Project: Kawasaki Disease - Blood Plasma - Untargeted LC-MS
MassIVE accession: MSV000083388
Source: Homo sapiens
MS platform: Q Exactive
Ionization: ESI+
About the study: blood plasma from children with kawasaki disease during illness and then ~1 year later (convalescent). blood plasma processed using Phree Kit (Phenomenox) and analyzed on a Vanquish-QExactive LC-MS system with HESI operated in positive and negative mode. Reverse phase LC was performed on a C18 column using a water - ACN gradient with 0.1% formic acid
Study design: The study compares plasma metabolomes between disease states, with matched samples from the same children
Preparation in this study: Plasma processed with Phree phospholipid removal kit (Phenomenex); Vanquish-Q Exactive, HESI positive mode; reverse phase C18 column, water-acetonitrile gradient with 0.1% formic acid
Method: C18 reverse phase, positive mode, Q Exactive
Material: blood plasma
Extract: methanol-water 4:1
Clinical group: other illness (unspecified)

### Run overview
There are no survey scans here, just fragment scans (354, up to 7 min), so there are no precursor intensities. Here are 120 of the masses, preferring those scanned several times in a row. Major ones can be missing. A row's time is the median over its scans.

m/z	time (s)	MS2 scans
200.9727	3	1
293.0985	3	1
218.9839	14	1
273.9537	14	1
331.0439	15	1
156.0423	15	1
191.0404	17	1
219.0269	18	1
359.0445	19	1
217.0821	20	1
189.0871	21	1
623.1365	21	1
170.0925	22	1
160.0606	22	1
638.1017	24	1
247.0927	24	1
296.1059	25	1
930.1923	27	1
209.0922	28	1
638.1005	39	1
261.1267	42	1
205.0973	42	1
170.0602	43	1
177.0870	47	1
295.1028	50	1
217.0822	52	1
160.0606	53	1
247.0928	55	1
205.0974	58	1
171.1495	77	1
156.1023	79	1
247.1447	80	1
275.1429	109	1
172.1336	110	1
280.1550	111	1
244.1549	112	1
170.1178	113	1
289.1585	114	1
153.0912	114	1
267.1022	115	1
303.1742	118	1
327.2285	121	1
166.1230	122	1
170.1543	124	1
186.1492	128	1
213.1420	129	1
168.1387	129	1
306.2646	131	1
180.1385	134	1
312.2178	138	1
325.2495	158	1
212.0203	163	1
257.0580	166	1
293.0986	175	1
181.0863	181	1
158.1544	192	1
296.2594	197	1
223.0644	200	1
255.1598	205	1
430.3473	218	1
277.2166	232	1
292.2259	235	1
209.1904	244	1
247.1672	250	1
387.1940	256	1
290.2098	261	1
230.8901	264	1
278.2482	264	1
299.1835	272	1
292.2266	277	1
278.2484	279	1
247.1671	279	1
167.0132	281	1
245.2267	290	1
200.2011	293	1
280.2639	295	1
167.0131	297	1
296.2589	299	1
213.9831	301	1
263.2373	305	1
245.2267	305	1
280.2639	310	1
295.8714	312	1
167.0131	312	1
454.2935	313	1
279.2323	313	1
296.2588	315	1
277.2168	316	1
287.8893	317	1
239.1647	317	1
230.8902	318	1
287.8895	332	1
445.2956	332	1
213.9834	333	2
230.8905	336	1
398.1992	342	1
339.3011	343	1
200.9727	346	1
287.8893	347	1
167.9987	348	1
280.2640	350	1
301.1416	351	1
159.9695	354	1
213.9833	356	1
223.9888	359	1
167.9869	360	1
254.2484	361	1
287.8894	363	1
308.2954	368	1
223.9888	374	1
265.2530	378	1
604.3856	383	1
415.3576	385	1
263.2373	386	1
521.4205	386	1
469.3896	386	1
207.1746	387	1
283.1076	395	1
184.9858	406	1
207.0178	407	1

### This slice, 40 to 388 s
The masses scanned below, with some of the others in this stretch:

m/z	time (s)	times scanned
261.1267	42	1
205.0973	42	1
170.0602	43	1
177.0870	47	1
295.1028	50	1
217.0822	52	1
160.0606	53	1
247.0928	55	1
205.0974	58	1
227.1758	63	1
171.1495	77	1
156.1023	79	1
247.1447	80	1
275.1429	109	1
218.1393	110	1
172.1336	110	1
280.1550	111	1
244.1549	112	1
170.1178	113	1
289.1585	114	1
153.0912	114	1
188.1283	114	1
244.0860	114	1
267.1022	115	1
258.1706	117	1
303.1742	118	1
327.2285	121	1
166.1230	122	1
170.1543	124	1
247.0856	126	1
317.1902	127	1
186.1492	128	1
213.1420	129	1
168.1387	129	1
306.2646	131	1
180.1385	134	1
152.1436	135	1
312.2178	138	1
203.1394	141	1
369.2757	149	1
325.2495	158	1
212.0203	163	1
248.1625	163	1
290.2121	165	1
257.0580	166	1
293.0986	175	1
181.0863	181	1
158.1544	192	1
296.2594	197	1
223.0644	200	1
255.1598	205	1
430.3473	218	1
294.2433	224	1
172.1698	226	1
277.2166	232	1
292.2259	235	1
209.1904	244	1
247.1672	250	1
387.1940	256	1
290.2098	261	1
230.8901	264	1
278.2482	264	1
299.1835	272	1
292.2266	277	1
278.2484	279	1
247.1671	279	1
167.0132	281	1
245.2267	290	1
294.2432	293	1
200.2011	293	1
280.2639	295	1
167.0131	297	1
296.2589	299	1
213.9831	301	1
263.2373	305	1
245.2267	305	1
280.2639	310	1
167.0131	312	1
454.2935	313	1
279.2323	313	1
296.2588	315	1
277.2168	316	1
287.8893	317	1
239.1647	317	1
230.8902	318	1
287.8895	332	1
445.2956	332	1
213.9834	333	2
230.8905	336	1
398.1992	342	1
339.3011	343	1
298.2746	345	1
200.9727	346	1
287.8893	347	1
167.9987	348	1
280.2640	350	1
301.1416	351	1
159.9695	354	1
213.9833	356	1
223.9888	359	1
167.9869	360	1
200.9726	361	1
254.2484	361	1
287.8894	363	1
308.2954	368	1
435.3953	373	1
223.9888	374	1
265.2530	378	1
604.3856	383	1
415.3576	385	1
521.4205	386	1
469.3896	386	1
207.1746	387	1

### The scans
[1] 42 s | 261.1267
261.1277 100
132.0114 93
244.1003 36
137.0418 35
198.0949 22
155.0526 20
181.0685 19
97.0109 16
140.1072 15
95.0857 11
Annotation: The ion is C11H21N2O3S+. (p = 0.97).
Peak formulas, by exact mass:
  95.0857 = C7H11+ loss of C4H10N2O3S
  97.0109 = C5H5S+ loss of C6H16N2O3
  132.0114 = C4H6NO2S+ loss of C7H15NO
  137.0418 = C8H9S+
  140.1072 = C8H14NO+ loss of C3H7NO2S
  155.0526 = C8H11OS+ loss of C3H10N2O2
  181.0685 = C10H13OS+
  198.0949 = C10H16NOS+ loss of CH5NO2
  244.1003 = C11H18NO3S+ loss of NH3
  261.1277 = C11H21N2O3S+ precursor

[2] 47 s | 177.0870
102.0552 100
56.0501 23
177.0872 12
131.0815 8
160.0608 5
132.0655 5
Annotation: [M+H]+ of C6H12N2O4, probably Ethylenediaminediacetic acid, O=C(O)CNCCNCC(=O)O. (p = 0.72). Class: Carboxylic acids and derivatives.
Candidates for C6H12N2O4 [M+H]+, with the chance of each:
  Ethylenediaminediacetic acid, O=C(O)CNCCNCC(=O)O: 72%
  2-[2-aminoethyl(carboxymethyl)amino]acetic acid, NCCN(CC(=O)O)CC(=O)O: 11%
  none of these: 17%
Peak formulas, by exact mass:
  56.0501 = C3H6N+ loss of C3H7NO4
  102.0552 = C4H8NO2+ (*CCNCC(=O)O)
  131.0815 = C5H11N2O2+ loss of CH2O2
  132.0655 = C5H10NO3+ loss of CH3NO
  160.0608 = C6H10NO4+ loss of NH3
  177.0872 = C6H13N2O4+ precursor

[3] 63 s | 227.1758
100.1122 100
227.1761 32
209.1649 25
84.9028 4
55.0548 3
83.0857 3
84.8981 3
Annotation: The ion is C12H23N2O2+. (p = 1.00).
Peak formulas, by exact mass:
  100.1122 = C6H14N+ loss of C6H9NO2
  209.1649 = C12H21N2O+ loss of H2O
  227.1761 = C12H23N2O2+ precursor

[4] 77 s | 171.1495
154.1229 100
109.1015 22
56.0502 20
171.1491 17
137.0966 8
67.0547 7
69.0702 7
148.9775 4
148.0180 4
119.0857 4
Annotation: The ion is C9H19N2O+. (p = 1.00).
Candidates for C9H18N2O [M+H]+, with the chance of each:
  2-[1-(aminomethyl)cyclohexyl]acetamide, NCC1(CC(N)=O)CCCCC1: 17%
  7-(3-aminopropyl)azepan-2-one, NCCCC1CCCCC(=O)N1: 3%
  none of these: 80%
Peak formulas, by exact mass:
  56.0502 = C3H6N+ loss of C6H13NO
  67.0547 = C5H7+ loss of C4H12N2O
  69.0702 = C5H9+ loss of C4H10N2O
  109.1015 = C8H13+ loss of CH6N2O
  154.1229 = C9H16NO+ loss of NH3
  171.1491 = C9H19N2O+ precursor

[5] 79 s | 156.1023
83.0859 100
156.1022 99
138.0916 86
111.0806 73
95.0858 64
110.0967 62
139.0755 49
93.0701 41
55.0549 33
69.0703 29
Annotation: Ion C8H14NO2+, likely [M+H]+ of C8H13NO2; structure open. (p = 0.74).
Candidates for C8H13NO2 [M+H]+, with the chance of each:
  Bemegride, CCC1(C)CC(=O)NC(=O)C1: 10%
  azonane-2,9-dione, O=C1CCCCCCC(=O)N1: 3%
  none of these: 87%
Peak formulas, by exact mass:
  55.0549 = C4H7+ loss of C4H7NO2
  69.0703 = C5H9+ loss of C3H5NO2
  83.0859 = C6H11+ loss of C2H3NO2
  93.0701 = C7H9+ loss of CH5NO2
  95.0858 = C7H11+ loss of CH3NO2
  110.0967 = C7H12N+ loss of CH2O2
  111.0806 = C7H11O+ loss of CH3NO
  138.0916 = C8H12NO+ loss of H2O
  139.0755 = C8H11O2+ loss of NH3
  156.1022 = C8H14NO2+ precursor

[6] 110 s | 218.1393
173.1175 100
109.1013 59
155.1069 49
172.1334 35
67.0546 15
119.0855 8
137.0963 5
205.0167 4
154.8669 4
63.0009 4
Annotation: The ion is C10H20NO4+. (p = 1.00).
Peak formulas, by exact mass:
  67.0546 = C5H7+ loss of C5H13NO4
  109.1013 = C8H13+ loss of C2H7NO4
  119.0855 = C9H11+
  137.0963 = C9H13O+
  155.1069 = C9H15O2+ loss of CH5NO2
  172.1334 = C9H18NO2+ loss of CH2O2
  173.1175 = C9H17O3+ loss of CH3NO

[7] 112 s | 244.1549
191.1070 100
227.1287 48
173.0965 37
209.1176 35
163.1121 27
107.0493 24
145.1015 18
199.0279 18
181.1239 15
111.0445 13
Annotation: The ion is C12H22NO4+. (p = 1.00).
Peak formulas, by exact mass:
  107.0493 = C7H7O+
  111.0445 = C6H7O2+ loss of C6H15NO2
  145.1015 = C11H13+
  163.1121 = C11H15O+
  173.0965 = C12H13O+
  191.1070 = C12H15O2+ loss of 2 H2O + NH3
  209.1176 = C12H17O3+ loss of H2O + NH3
  227.1287 = C12H19O4+ loss of NH3

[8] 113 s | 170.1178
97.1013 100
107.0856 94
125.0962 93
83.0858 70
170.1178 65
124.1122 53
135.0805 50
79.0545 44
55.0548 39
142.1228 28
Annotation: The ion is C9H16NO2+. (p = 1.00).
Peak formulas, by exact mass:
  55.0548 = C4H7+ loss of C5H9NO2
  79.0545 = C6H7+ loss of C3H9NO2
  83.0858 = C6H11+ loss of C3H5NO2
  97.1013 = C7H13+ loss of C2H3NO2
  107.0856 = C8H11+ loss of CH5NO2
  124.1122 = C8H14N+ loss of CH2O2
  125.0962 = C8H13O+ loss of CH3NO
  135.0805 = C9H11O+ loss of H2O + NH3
  142.1228 = C8H16NO+ loss of CO
  170.1178 = C9H16NO2+ precursor

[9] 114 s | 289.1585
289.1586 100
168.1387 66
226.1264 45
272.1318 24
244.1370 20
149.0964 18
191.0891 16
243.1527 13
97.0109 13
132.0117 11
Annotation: Formula C13H24N2O3S ([M+H]+), rings plus double bonds: 3. No structure assigned.
Peak formulas, by exact mass:
  97.0109 = C5H5S+ loss of C8H20N2O3
  132.0117 = C4H6NO2S+ loss of C9H19NO
  149.0964 = C10H13O+
  168.1387 = C10H18NO+ loss of C3H7NO2S
  191.0891 = C12H15S+
  226.1264 = C12H20NOS+ loss of CH5NO2
  243.1527 = C12H23N2OS+ loss of CH2O2
  244.1370 = C12H22NO2S+ loss of CH3NO
  272.1318 = C13H22NO3S+ loss of NH3
  289.1586 = C13H25N2O3S+ precursor

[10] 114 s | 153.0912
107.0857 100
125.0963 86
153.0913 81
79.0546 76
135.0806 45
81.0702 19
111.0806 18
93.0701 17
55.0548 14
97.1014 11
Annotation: The ion is C9H13O2+. May be an in-source fragment. (p = 1.00).
Peak formulas, by exact mass:
  55.0548 = C4H7+ loss of C5H6O2
  79.0546 = C6H7+ loss of C3H6O2
  81.0702 = C6H9+ loss of C3H4O2
  93.0701 = C7H9+ loss of C2H4O2
  97.1014 = C7H13+ loss of C2O2
  107.0857 = C8H11+ loss of CH2O2
  111.0806 = C7H11O+ loss of C2H2O
  125.0963 = C8H13O+ loss of CO
  135.0806 = C9H11O+ loss of H2O
  153.0913 = C9H13O2+ precursor

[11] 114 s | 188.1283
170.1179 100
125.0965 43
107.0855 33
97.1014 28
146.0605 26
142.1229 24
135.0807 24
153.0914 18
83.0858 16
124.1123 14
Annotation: Tentatively 9-amino-9-oxononanoic acid, NC(=O)CCCCCCCC(=O)O (C9H17NO3, [M+H]+). (p = 0.51).
Candidates for C9H17NO3 [M+H]+, with the chance of each:
  9-amino-9-oxononanoic acid, NC(=O)CCCCCCCC(=O)O: 51%
  8-amino-7-oxononanoic acid, CC(N)C(=O)CCCCCC(=O)O: 7%
  8-amino-2-methyl-8-oxooctanoic acid, CC(CCCCCC(N)=O)C(=O)O: 5%
  none of these: 37%
Peak formulas, by exact mass:
  83.0858 = C6H11+ loss of C3H7NO3
  97.1014 = C7H13+ loss of C2H5NO3
  107.0855 = C8H11+
  124.1123 = C8H14N+ loss of CH2O2 + H2O
  125.0965 = C8H13O+ loss of CH5NO2
  135.0807 = C9H11O+ loss of 2 H2O + NH3
  142.1229 = C8H16NO+ loss of CH2O2
  153.0914 = C9H13O2+ loss of H2O + NH3
  170.1179 = C9H16NO2+ loss of H2O

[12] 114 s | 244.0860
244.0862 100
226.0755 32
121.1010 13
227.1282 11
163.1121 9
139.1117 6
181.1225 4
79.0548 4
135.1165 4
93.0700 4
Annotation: Neutral losses: H2O to 226.0755. Small ions: 139.1117 C9H15O+, 93.0700 C7H9+, 79.0548 C6H7+. No confident formula. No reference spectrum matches.

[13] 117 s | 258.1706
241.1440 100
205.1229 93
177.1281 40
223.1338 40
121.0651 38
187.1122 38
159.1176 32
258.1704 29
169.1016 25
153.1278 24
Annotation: Level 3: related to the [M+H]+ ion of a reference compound, NC(CCCCCC(=O)O)CCCCC(=O)O, with +C (+12.0000 Da). That gives C13H23NO4 ([M+H]+). The scaffold is a hypothesis.
Peak formulas, by exact mass:
  121.0651 = C8H9O+
  159.1176 = C12H15+
  169.1016 = C13H13+
  177.1281 = C12H17O+
  187.1122 = C13H15O+
  205.1229 = C13H17O2+ loss of 2 H2O + NH3
  223.1338 = C13H19O3+ loss of H2O + NH3
  241.1440 = C13H21O4+ loss of NH3
  258.1704 = C13H24NO4+ precursor

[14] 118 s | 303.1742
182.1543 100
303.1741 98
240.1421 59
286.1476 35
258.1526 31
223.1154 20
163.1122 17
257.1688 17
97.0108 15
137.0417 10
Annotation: Ion formula probably C14H27N2O3S+. (p = 0.77).
Peak formulas, by exact mass:
  97.0108 = C5H5S+
  137.0417 = C8H9S+
  163.1122 = C11H15O+
  182.1543 = C11H20NO+ loss of C3H7NO2S
  223.1154 = C13H19OS+
  240.1421 = C13H22NOS+ loss of CH5NO2
  257.1688 = C13H25N2OS+ loss of CH2O2
  258.1526 = C13H24NO2S+ loss of CH3NO
  286.1476 = C14H24NO3S+ loss of NH3
  303.1741 = C14H27N2O3S+ precursor

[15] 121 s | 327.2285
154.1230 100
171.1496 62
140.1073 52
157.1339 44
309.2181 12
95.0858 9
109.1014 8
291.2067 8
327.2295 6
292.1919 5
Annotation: The ion is C17H31N2O4+. (p = 0.99).
Peak formulas, by exact mass:
  95.0858 = C7H11+
  109.1014 = C8H13+
  140.1073 = C8H14NO+ loss of C9H17NO3
  154.1230 = C9H16NO+ loss of C8H15NO3
  157.1339 = C8H17N2O+ loss of C9H14O3
  171.1496 = C9H19N2O+ loss of C8H12O3
  291.2067 = C17H27N2O2+ loss of 2 H2O
  292.1919 = C17H26NO3+ loss of H2O + NH3
  309.2181 = C17H29N2O3+ loss of H2O
  327.2295 = C17H31N2O4+ precursor

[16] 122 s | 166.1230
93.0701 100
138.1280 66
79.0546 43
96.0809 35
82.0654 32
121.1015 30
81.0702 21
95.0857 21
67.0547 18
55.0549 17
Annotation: The ion is C10H16NO+. (p = 0.99).
Peak formulas, by exact mass:
  55.0549 = C4H7+ loss of C6H9NO
  67.0547 = C5H7+ loss of C5H9NO
  79.0546 = C6H7+ loss of C4H9NO
  81.0702 = C6H9+ loss of C4H7NO
  82.0654 = C5H8N+ loss of C5H8O
  93.0701 = C7H9+ loss of C3H7NO
  95.0857 = C7H11+ loss of C3H5NO
  96.0809 = C6H10N+ loss of C4H6O
  121.1015 = C9H13+ loss of CH3NO
  138.1280 = C9H16N+ loss of CO

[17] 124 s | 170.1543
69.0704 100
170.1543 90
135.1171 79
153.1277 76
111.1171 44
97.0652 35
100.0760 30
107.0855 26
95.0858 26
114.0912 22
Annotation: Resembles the [M+H-H2O]+ spectrum of 10-Hydroxydecanoic acid (O=C(O)CCCCCCCCCO, m/z 171.1380); the precursor differs by +HN -O. That gives C10H20NO+. Likely change: O replaced by NH (such as acid to amide).
Peak formulas, by exact mass:
  69.0704 = C5H9+ loss of C5H11NO
  95.0858 = C7H11+ loss of C3H9NO
  97.0652 = C6H9O+ loss of C4H11N
  100.0760 = C5H10NO+ loss of C5H10
  107.0855 = C8H11+
  111.1171 = C8H15+ loss of C2H5NO
  114.0912 = C6H12NO+ loss of C4H8
  135.1171 = C10H15+ loss of H2O + NH3
  153.1277 = C10H17O+ loss of NH3
  170.1543 = C10H20NO+ precursor

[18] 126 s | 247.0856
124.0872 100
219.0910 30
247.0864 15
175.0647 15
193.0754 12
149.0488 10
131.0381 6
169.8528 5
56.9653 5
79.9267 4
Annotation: Reads as calcium adduct ion (CaC9H19O5+). (p = 0.63)

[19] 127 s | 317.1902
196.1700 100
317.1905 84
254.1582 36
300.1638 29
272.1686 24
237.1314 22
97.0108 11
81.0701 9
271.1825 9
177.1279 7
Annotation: Ion C15H29N2O3S+, likely [M+H]+ of C15H28N2O3S; structure open. (p = 0.76).
Peak formulas, by exact mass:
  81.0701 = C6H9+
  97.0108 = C5H5S+
  177.1279 = C12H17O+
  196.1700 = C12H22NO+ loss of C3H7NO2S
  237.1314 = C14H21OS+
  254.1582 = C14H24NOS+ loss of CH5NO2
  272.1686 = C14H26NO2S+ loss of CH3NO
  300.1638 = C15H26NO3S+ loss of NH3
  317.1905 = C15H29N2O3S+ precursor

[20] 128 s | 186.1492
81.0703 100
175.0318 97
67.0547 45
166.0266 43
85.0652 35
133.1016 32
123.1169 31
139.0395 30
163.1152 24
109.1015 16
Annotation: The ion is C10H20NO2+. (p = 1.00).
Peak formulas, by exact mass:
  67.0547 = C5H7+ loss of C5H13NO2
  81.0703 = C6H9+ loss of C4H11NO2
  85.0652 = C5H9O+ loss of C5H11NO
  109.1015 = C8H13+ loss of C2H7NO2
  123.1169 = C9H15+ loss of CH5NO2
  133.1016 = C10H13+ loss of 2 H2O + NH3

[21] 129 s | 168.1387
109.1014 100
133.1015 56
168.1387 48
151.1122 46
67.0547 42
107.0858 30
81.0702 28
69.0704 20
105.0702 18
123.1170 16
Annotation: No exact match. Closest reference: 3-hydroxy-4-decenoic acid, CCCCCC=CC(O)CC(=O)O ([M+H-H2O]+ 169.1223), shifted by -0.9840 (+HN -O). That gives C10H18NO+. Suggests O replaced by NH (such as acid to amide).
Peak formulas, by exact mass:
  67.0547 = C5H7+ loss of C5H11NO
  69.0704 = C5H9+ loss of C5H9NO
  81.0702 = C6H9+ loss of C4H9NO
  105.0702 = C8H9+
  107.0858 = C8H11+ loss of C2H7NO
  109.1014 = C8H13+ loss of C2H5NO
  123.1170 = C9H15+ loss of CH3NO
  133.1015 = C10H13+ loss of H2O + NH3
  151.1122 = C10H15O+ loss of NH3
  168.1387 = C10H18NO+ precursor

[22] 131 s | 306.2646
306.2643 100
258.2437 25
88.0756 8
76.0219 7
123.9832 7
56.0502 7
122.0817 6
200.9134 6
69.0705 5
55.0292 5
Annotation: Ion formula probably C16H36NO4+. (p = 0.50).
Candidates for C16H32O4 [M+NH4]+, with the chance of each:
  10,16-dihydroxyhexadecanoic acid, O=C(O)CCCCCCCCC(O)CCCCCCO: 13%
  none of these: 87%
Peak formulas, by exact mass:
  56.0502 = C3H6N+
  69.0705 = C5H9+
  88.0756 = C4H10NO+
  122.0817 = C4H12NO3+ loss of C12H24O
  258.2437 = C15H32NO2+ loss of CH4O2
  306.2643 = C16H36NO4+ precursor

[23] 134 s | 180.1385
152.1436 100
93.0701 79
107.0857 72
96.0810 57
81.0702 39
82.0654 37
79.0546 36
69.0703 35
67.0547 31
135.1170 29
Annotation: The ion is C11H18NO+. (p = 1.00).
Peak formulas, by exact mass:
  67.0547 = C5H7+ loss of C6H11NO
  69.0703 = C5H9+ loss of C6H9NO
  79.0546 = C6H7+ loss of C5H11NO
  81.0702 = C6H9+ loss of C5H9NO
  82.0654 = C5H8N+ loss of C6H10O
  93.0701 = C7H9+ loss of C4H9NO
  96.0810 = C6H10N+ loss of C5H8O
  107.0857 = C8H11+ loss of C3H7NO
  135.1170 = C10H15+ loss of CH3NO
  152.1436 = C10H18N+ loss of CO

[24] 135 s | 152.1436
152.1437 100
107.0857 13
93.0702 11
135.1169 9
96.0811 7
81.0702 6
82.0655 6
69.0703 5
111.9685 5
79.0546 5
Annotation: The ion is C10H18N+. (p = 1.00).
Peak formulas, by exact mass:
  69.0703 = C5H9+ loss of C5H9N
  79.0546 = C6H7+ loss of C4H11N
  81.0702 = C6H9+ loss of C4H9N
  82.0655 = C5H8N+ loss of C5H10
  93.0702 = C7H9+ loss of C3H9N
  96.0811 = C6H10N+ loss of C4H8
  107.0857 = C8H11+ loss of C2H7N
  135.1169 = C10H15+ loss of NH3
  152.1437 = C10H18N+ precursor

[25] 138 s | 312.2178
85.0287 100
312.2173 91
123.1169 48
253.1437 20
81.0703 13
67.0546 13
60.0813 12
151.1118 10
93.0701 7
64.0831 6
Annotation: acylcarnitine; CAR 10:2; C17H29NO4; [M+H]+.
Peak formulas, by exact mass:
  60.0813 = C3H10N+
  67.0546 = C5H7+
  81.0703 = C6H9+
  85.0287 = C4H5O2+
  93.0701 = C7H9+
  123.1169 = C9H15+ loss of C8H15NO4
  151.1118 = C10H15O+ loss of C7H15NO3
  253.1437 = C14H21O4+ loss of C3H9N
  312.2173 = C17H30NO4+ precursor

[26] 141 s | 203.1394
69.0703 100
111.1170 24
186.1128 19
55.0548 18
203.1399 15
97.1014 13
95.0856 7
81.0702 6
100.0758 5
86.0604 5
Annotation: The ion is C9H19N2O3+. (p = 0.93).
Peak formulas, by exact mass:
  55.0548 = C4H7+ loss of C5H12N2O3
  69.0703 = C5H9+ loss of C4H10N2O3
  81.0702 = C6H9+ loss of C3H10N2O3
  86.0604 = C4H8NO+ loss of C5H11NO2
  95.0856 = C7H11+ loss of C2H8N2O3
  97.1014 = C7H13+ loss of C2H6N2O3
  100.0758 = C5H10NO+ loss of C4H9NO2
  111.1170 = C8H15+ loss of CH4N2O3
  186.1128 = C9H16NO3+ loss of NH3
  203.1399 = C9H19N2O3+ precursor

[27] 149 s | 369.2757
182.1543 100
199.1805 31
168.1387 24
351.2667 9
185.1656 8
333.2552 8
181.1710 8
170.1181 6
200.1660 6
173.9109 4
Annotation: Ion C20H37N2O4+, likely [M+H]+ of C20H36N2O4; structure open. (p = 0.84).
Peak formulas, by exact mass:
  168.1387 = C10H18NO+
  170.1181 = C9H16NO2+ loss of C11H21NO2
  181.1710 = C11H21N2+ loss of C9H16O4
  182.1543 = C11H20NO+ loss of C9H17NO3
  185.1656 = C10H21N2O+ loss of C10H16O3
  199.1805 = C11H23N2O+ loss of C9H14O3
  200.1660 = C11H22NO2+ loss of C9H15NO2
  333.2552 = C20H33N2O2+ loss of 2 H2O

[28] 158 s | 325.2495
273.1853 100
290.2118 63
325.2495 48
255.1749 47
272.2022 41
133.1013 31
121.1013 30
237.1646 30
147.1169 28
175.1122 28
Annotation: Neutral losses: H2O + NH3 to 290.2118. Tentative formulas, best first: C18H33N2O3+ 0.66. The first would be C18H32N2O3 as [M+H]+. If C18H33N2O3+: fragments: 290.2118 C18H28NO2+, 272.2022 C18H26NO+, 175.1122 C12H15O+, 147.1169 C11H15+, 133.1013 C10H13+, 121.1013 C9H13+. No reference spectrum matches.

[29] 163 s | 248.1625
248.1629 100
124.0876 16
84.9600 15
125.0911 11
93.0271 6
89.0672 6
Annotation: The ion is C13H23NNaO2+. This ion alone may not settle the call.

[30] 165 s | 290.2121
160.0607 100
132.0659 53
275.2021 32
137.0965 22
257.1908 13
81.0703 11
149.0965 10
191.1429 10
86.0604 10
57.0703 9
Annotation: Ion formula probably C18H28NO2+. Much of the strong signal is not assigned to this ion.

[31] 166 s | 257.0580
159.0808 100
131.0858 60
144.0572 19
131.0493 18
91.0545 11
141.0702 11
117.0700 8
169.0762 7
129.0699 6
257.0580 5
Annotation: Ion formula probably C11H14O5P+. (p = 0.61).
Peak formulas, by exact mass:
  91.0545 = C7H7+ loss of C4H7O5P
  117.0700 = C9H9+ loss of C2H5O5P
  129.0699 = C10H9+ loss of CH5O5P
  131.0493 = C9H7O+ loss of C2H7O4P
  131.0858 = C10H11+ loss of CH3O5P
  141.0702 = C11H9+
  144.0572 = C10H8O+•
  159.0808 = C11H11O+ loss of H3PO4
  257.0580 = C11H14O5P+ precursor

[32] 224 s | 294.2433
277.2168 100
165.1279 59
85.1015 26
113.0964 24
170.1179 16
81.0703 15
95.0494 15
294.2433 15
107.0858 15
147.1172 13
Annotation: The ion is C18H32NO2+. (p = 0.98).
Peak formulas, by exact mass:
  81.0703 = C6H9+
  85.1015 = C6H13+
  95.0494 = C6H7O+ loss of C12H25NO
  107.0858 = C8H11+ loss of C10H21NO2
  113.0964 = C7H13O+ loss of C11H19NO
  147.1172 = C11H15+ loss of C7H17NO2
  165.1279 = C11H17O+ loss of C7H15NO
  170.1179 = C9H16NO2+ loss of C9H16
  277.2168 = C18H29O2+ loss of NH3
  294.2433 = C18H32NO2+ precursor

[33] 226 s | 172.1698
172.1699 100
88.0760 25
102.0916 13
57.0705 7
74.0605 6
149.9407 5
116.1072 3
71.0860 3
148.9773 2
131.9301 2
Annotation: Ion C10H22NO+, likely [M+H]+ of C10H21NO; structure open. (p = 0.99).
Candidates for C10H21NO [M+H]+, with the chance of each:
  Decanamide, CCCCCCCCCC(N)=O: 49%
  none of these: 51%
Peak formulas, by exact mass:
  57.0705 = C4H9+ loss of C6H13NO
  71.0860 = C5H11+ loss of C5H11NO
  74.0605 = C3H8NO+ loss of C7H14
  88.0760 = C4H10NO+ loss of C6H12
  102.0916 = C5H12NO+ loss of C5H10
  116.1072 = C6H14NO+ loss of C4H8
  172.1699 = C10H22NO+ precursor

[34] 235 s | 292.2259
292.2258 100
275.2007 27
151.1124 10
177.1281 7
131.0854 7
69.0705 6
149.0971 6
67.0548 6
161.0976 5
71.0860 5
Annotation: Small ions: 151.1124 C10H15O+, 131.0854 C10H11+, 71.0860 C5H11+, 69.0705 C5H9+, 67.0548 C5H7+. No confident formula. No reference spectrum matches.

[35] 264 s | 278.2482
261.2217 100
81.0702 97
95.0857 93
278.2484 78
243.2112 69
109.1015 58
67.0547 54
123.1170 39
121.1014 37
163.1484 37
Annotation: A weak lead: FA 18:3 amide, C18H31NO, [M+H]+. (p = 0.50).
Peak formulas, by exact mass:
  67.0547 = C5H7+
  81.0702 = C6H9+ loss of C12H23NO
  95.0857 = C7H11+ loss of C11H21NO
  109.1015 = C8H13+ loss of C10H19NO
  121.1014 = C9H13+ loss of C9H19NO
  123.1170 = C9H15+ loss of C9H17NO
  163.1484 = C12H19+ loss of C6H13NO
  243.2112 = C18H27+ loss of H2O + NH3
  261.2217 = C18H29O+ loss of NH3
  278.2484 = C18H32NO+ precursor

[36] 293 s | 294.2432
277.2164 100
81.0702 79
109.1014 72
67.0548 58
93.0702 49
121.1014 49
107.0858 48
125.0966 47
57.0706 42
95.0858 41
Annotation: The ion is C18H32NO2+. (p = 1.00).
Peak formulas, by exact mass:
  57.0706 = C4H9+
  67.0548 = C5H7+
  81.0702 = C6H9+
  93.0702 = C7H9+
  95.0858 = C7H11+ loss of C11H21NO2
  107.0858 = C8H11+ loss of C10H21NO2
  109.1014 = C8H13+ loss of C10H19NO2
  121.1014 = C9H13+ loss of C9H19NO2
  125.0966 = C8H13O+ loss of C10H19NO
  277.2164 = C18H29O2+ loss of NH3

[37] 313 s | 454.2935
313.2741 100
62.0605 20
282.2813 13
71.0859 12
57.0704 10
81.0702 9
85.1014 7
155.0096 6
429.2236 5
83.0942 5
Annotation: [M+H]+ of LPE 16:0, C21H44NO7P (rule-based lipid annotation).
Peak formulas, by exact mass:
  57.0704 = C4H9+
  62.0605 = C2H8NO+
  71.0859 = C5H11+
  81.0702 = C6H9+
  85.1014 = C6H13+
  313.2741 = C19H37O3+ loss of C2H8NO4P

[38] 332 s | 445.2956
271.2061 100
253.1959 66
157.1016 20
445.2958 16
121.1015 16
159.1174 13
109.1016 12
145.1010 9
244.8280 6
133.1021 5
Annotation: The ion is C27H41O5+. (p = 1.00). Class: Steroids and steroid derivatives.
Peak formulas, by exact mass:
  109.1016 = C8H13+
  121.1015 = C9H13+
  133.1021 = C10H13+
  145.1010 = C11H13+
  157.1016 = C12H13+
  159.1174 = C12H15+
  253.1959 = C19H25+ loss of C8H16O5
  271.2061 = C19H27O+ loss of C8H14O4
  445.2958 = C27H41O5+ precursor

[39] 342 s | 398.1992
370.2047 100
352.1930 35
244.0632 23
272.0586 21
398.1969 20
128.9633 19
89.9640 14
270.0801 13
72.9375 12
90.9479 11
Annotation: Neutral losses: CO to 370.2047, CH2O2 to 352.1930. No confident formula. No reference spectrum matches.

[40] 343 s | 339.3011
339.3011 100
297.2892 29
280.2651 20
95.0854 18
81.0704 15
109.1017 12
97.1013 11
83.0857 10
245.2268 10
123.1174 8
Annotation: The ion is C20H39N2O2+. (p = 0.98).
Peak formulas, by exact mass:
  81.0704 = C6H9+
  83.0857 = C6H11+
  95.0854 = C7H11+
  97.1013 = C7H13+
  109.1017 = C8H13+
  123.1174 = C9H15+
  245.2268 = C18H29+
  280.2651 = C18H34NO+ loss of C2H5NO
  339.3011 = C20H39N2O2+ precursor

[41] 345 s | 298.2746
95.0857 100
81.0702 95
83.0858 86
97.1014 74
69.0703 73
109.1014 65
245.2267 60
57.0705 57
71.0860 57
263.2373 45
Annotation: The ion is C18H36NO2+. (p = 1.00).
Peak formulas, by exact mass:
  57.0705 = C4H9+
  69.0703 = C5H9+
  71.0860 = C5H11+
  81.0702 = C6H9+
  83.0858 = C6H11+
  95.0857 = C7H11+
  97.1014 = C7H13+
  109.1014 = C8H13+ loss of C10H23NO2
  245.2267 = C18H29+ loss of 2 H2O + NH3
  263.2373 = C18H31O+ loss of H2O + NH3

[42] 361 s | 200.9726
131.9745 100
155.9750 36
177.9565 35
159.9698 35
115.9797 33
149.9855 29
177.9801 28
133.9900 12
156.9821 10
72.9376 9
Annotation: Likely inorganic or metal-containing ion. (p = 0.80)

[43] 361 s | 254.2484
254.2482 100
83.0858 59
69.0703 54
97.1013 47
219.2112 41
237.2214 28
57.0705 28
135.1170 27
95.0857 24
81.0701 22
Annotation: Ion C16H32NO+, likely [M+H]+ of C16H31NO; structure open. (p = 0.75). Class: Fatty Acyls.
Peak formulas, by exact mass:
  57.0705 = C4H9+ loss of C12H23NO
  69.0703 = C5H9+ loss of C11H23NO
  81.0701 = C6H9+ loss of C10H23NO
  83.0858 = C6H11+ loss of C10H21NO
  95.0857 = C7H11+ loss of C9H21NO
  97.1013 = C7H13+ loss of C9H19NO
  135.1170 = C10H15+
  219.2112 = C16H27+ loss of H2O + NH3
  237.2214 = C16H29O+ loss of NH3
  254.2482 = C16H32NO+ precursor

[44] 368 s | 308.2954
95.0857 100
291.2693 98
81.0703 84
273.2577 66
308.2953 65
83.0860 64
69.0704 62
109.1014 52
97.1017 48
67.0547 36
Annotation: Ion C20H38NO+, likely [M+H]+ of C20H37NO; structure open. (p = 0.87).
Peak formulas, by exact mass:
  67.0547 = C5H7+
  69.0704 = C5H9+
  81.0703 = C6H9+
  83.0860 = C6H11+
  95.0857 = C7H11+
  97.1017 = C7H13+
  109.1014 = C8H13+ loss of C12H25NO
  273.2577 = C20H33+ loss of H2O + NH3
  291.2693 = C20H35O+ loss of NH3
  308.2953 = C20H38NO+ precursor

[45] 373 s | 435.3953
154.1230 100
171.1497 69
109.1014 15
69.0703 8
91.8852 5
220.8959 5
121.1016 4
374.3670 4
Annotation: The ion is C27H51N2O2+. (p = 1.00).
Peak formulas, by exact mass:
  69.0703 = C5H9+
  109.1014 = C8H13+
  121.1016 = C9H13+
  154.1230 = C9H16NO+
  171.1497 = C9H19N2O+

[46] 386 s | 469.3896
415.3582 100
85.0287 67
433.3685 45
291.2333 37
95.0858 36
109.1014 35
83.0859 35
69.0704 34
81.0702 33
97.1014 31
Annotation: Ion formula probably C28H53O5+. This ion alone may not settle the call. (p = 0.86).
Peak formulas, by exact mass:
  69.0704 = C5H9+
  81.0702 = C6H9+
  83.0859 = C6H11+
  85.0287 = C4H5O2+
  95.0858 = C7H11+
  97.1014 = C7H13+
  109.1014 = C8H13+
  415.3582 = C28H47O2+ loss of 3 H2O
  433.3685 = C28H49O3+ loss of 2 H2O

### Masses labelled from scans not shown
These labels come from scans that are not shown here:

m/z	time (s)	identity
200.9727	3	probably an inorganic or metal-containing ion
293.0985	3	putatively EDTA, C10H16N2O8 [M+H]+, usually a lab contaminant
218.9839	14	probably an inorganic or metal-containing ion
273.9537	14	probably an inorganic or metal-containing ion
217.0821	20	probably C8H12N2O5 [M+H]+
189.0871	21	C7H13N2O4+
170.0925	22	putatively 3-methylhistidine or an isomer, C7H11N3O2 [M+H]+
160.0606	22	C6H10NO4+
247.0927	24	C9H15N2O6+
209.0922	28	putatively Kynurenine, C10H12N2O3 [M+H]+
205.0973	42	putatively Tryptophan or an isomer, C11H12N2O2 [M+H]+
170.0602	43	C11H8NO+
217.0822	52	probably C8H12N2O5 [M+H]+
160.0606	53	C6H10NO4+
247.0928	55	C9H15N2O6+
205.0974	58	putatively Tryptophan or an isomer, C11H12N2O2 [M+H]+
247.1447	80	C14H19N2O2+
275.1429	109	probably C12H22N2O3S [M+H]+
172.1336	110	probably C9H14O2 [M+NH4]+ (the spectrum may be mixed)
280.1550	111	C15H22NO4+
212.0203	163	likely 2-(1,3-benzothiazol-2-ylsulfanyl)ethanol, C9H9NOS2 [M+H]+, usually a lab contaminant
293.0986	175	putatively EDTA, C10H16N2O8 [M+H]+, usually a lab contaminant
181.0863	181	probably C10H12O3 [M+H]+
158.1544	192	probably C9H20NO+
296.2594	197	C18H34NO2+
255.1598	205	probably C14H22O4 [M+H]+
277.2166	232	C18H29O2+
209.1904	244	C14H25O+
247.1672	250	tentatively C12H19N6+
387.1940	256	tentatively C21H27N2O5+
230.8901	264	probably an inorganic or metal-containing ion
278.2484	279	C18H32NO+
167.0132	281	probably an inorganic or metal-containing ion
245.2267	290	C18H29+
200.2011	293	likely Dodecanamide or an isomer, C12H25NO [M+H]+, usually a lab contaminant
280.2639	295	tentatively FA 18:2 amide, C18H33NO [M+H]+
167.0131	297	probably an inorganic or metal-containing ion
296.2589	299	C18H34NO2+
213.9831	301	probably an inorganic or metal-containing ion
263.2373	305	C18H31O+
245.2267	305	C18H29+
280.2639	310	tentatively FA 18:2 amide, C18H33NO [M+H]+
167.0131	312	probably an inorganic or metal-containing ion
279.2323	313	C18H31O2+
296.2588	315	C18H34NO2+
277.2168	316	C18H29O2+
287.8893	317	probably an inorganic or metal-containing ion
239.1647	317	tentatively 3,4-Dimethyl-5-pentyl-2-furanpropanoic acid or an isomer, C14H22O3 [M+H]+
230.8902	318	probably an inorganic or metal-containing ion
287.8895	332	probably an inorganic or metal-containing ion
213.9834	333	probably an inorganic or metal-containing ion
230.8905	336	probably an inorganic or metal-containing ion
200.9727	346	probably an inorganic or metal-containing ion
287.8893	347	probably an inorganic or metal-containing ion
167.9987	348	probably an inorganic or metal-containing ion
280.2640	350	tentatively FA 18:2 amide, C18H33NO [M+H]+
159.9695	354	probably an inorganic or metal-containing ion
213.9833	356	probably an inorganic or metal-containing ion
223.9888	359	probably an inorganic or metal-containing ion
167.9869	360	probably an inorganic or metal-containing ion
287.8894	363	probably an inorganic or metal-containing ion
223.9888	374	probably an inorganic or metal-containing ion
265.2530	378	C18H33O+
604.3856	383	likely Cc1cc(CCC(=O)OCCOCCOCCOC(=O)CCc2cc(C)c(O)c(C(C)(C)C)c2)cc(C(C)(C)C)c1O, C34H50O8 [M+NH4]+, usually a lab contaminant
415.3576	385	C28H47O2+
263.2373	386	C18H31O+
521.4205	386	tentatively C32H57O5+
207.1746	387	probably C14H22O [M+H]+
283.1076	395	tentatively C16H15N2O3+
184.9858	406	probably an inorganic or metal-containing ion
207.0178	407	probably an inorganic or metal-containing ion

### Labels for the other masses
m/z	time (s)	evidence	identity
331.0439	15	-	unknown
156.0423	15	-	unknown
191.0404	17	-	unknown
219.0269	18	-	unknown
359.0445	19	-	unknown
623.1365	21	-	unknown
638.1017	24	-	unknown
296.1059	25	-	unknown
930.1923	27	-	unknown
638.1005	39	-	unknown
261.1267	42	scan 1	C11H21N2O3S+
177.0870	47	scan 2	likely Ethylenediaminediacetic acid, C6H12N2O4 [M+H]+
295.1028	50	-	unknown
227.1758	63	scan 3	C12H23N2O2+
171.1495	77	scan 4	C9H19N2O+
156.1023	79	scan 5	probably C8H13NO2 [M+H]+
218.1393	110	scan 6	C10H20NO4+
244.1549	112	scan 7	C12H22NO4+
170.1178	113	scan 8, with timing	probably [M+H-H2O]+ of the molecule that gives 188.1283 (tentatively 9-amino-9-oxononanoic acid)
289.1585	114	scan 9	probably C13H24N2O3S [M+H]+
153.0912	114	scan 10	C9H13O2+
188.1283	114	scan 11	tentatively 9-amino-9-oxononanoic acid, C9H17NO3 [M+H]+
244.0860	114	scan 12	unknown
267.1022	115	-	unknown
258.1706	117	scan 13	probably C13H23NO4 [M+H]+
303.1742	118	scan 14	tentatively C14H27N2O3S+
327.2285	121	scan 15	C17H31N2O4+
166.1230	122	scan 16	C10H16NO+
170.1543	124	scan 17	C10H20NO+
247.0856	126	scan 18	probably a calcium adduct ion
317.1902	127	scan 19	probably C15H28N2O3S [M+H]+
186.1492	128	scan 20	C10H20NO2+
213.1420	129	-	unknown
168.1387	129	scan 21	C10H18NO+
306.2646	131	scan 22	tentatively C16H36NO4+
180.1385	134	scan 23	C11H18NO+
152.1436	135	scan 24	C10H18N+
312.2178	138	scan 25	CAR 10:2, C17H29NO4 [M+H]+
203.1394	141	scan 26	C9H19N2O3+
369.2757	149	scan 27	probably C20H36N2O4 [M+H]+
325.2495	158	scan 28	unknown
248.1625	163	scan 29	probably C13H23NNaO2+
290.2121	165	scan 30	tentatively C18H28NO2+ (the spectrum may be mixed)
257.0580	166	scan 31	tentatively C11H14O5P+
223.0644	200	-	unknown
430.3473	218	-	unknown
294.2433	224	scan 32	C18H32NO2+
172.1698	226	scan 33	probably C10H21NO [M+H]+
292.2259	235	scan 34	unknown
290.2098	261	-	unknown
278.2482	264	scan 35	tentatively FA 18:3 amide, C18H31NO [M+H]+
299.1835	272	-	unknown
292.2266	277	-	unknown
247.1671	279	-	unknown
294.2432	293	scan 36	C18H32NO2+
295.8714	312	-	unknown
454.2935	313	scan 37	LPE 16:0, C21H44NO7P [M+H]+
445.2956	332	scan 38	C27H41O5+
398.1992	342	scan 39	unknown
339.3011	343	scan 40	C20H39N2O2+
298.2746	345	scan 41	C18H36NO2+
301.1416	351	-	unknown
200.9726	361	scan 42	probably an inorganic or metal-containing ion
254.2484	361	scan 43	probably C16H31NO [M+H]+
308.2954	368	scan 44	probably C20H37NO [M+H]+
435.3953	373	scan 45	C27H51N2O2+
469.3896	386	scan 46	tentatively C28H53O5+

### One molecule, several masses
- At 114 s, 2 masses probably come from one molecule, tentatively 9-amino-9-oxononanoic acid (C9H17NO3): 188.1283 [M+H]+ and 170.1178 [M+H-H2O]+.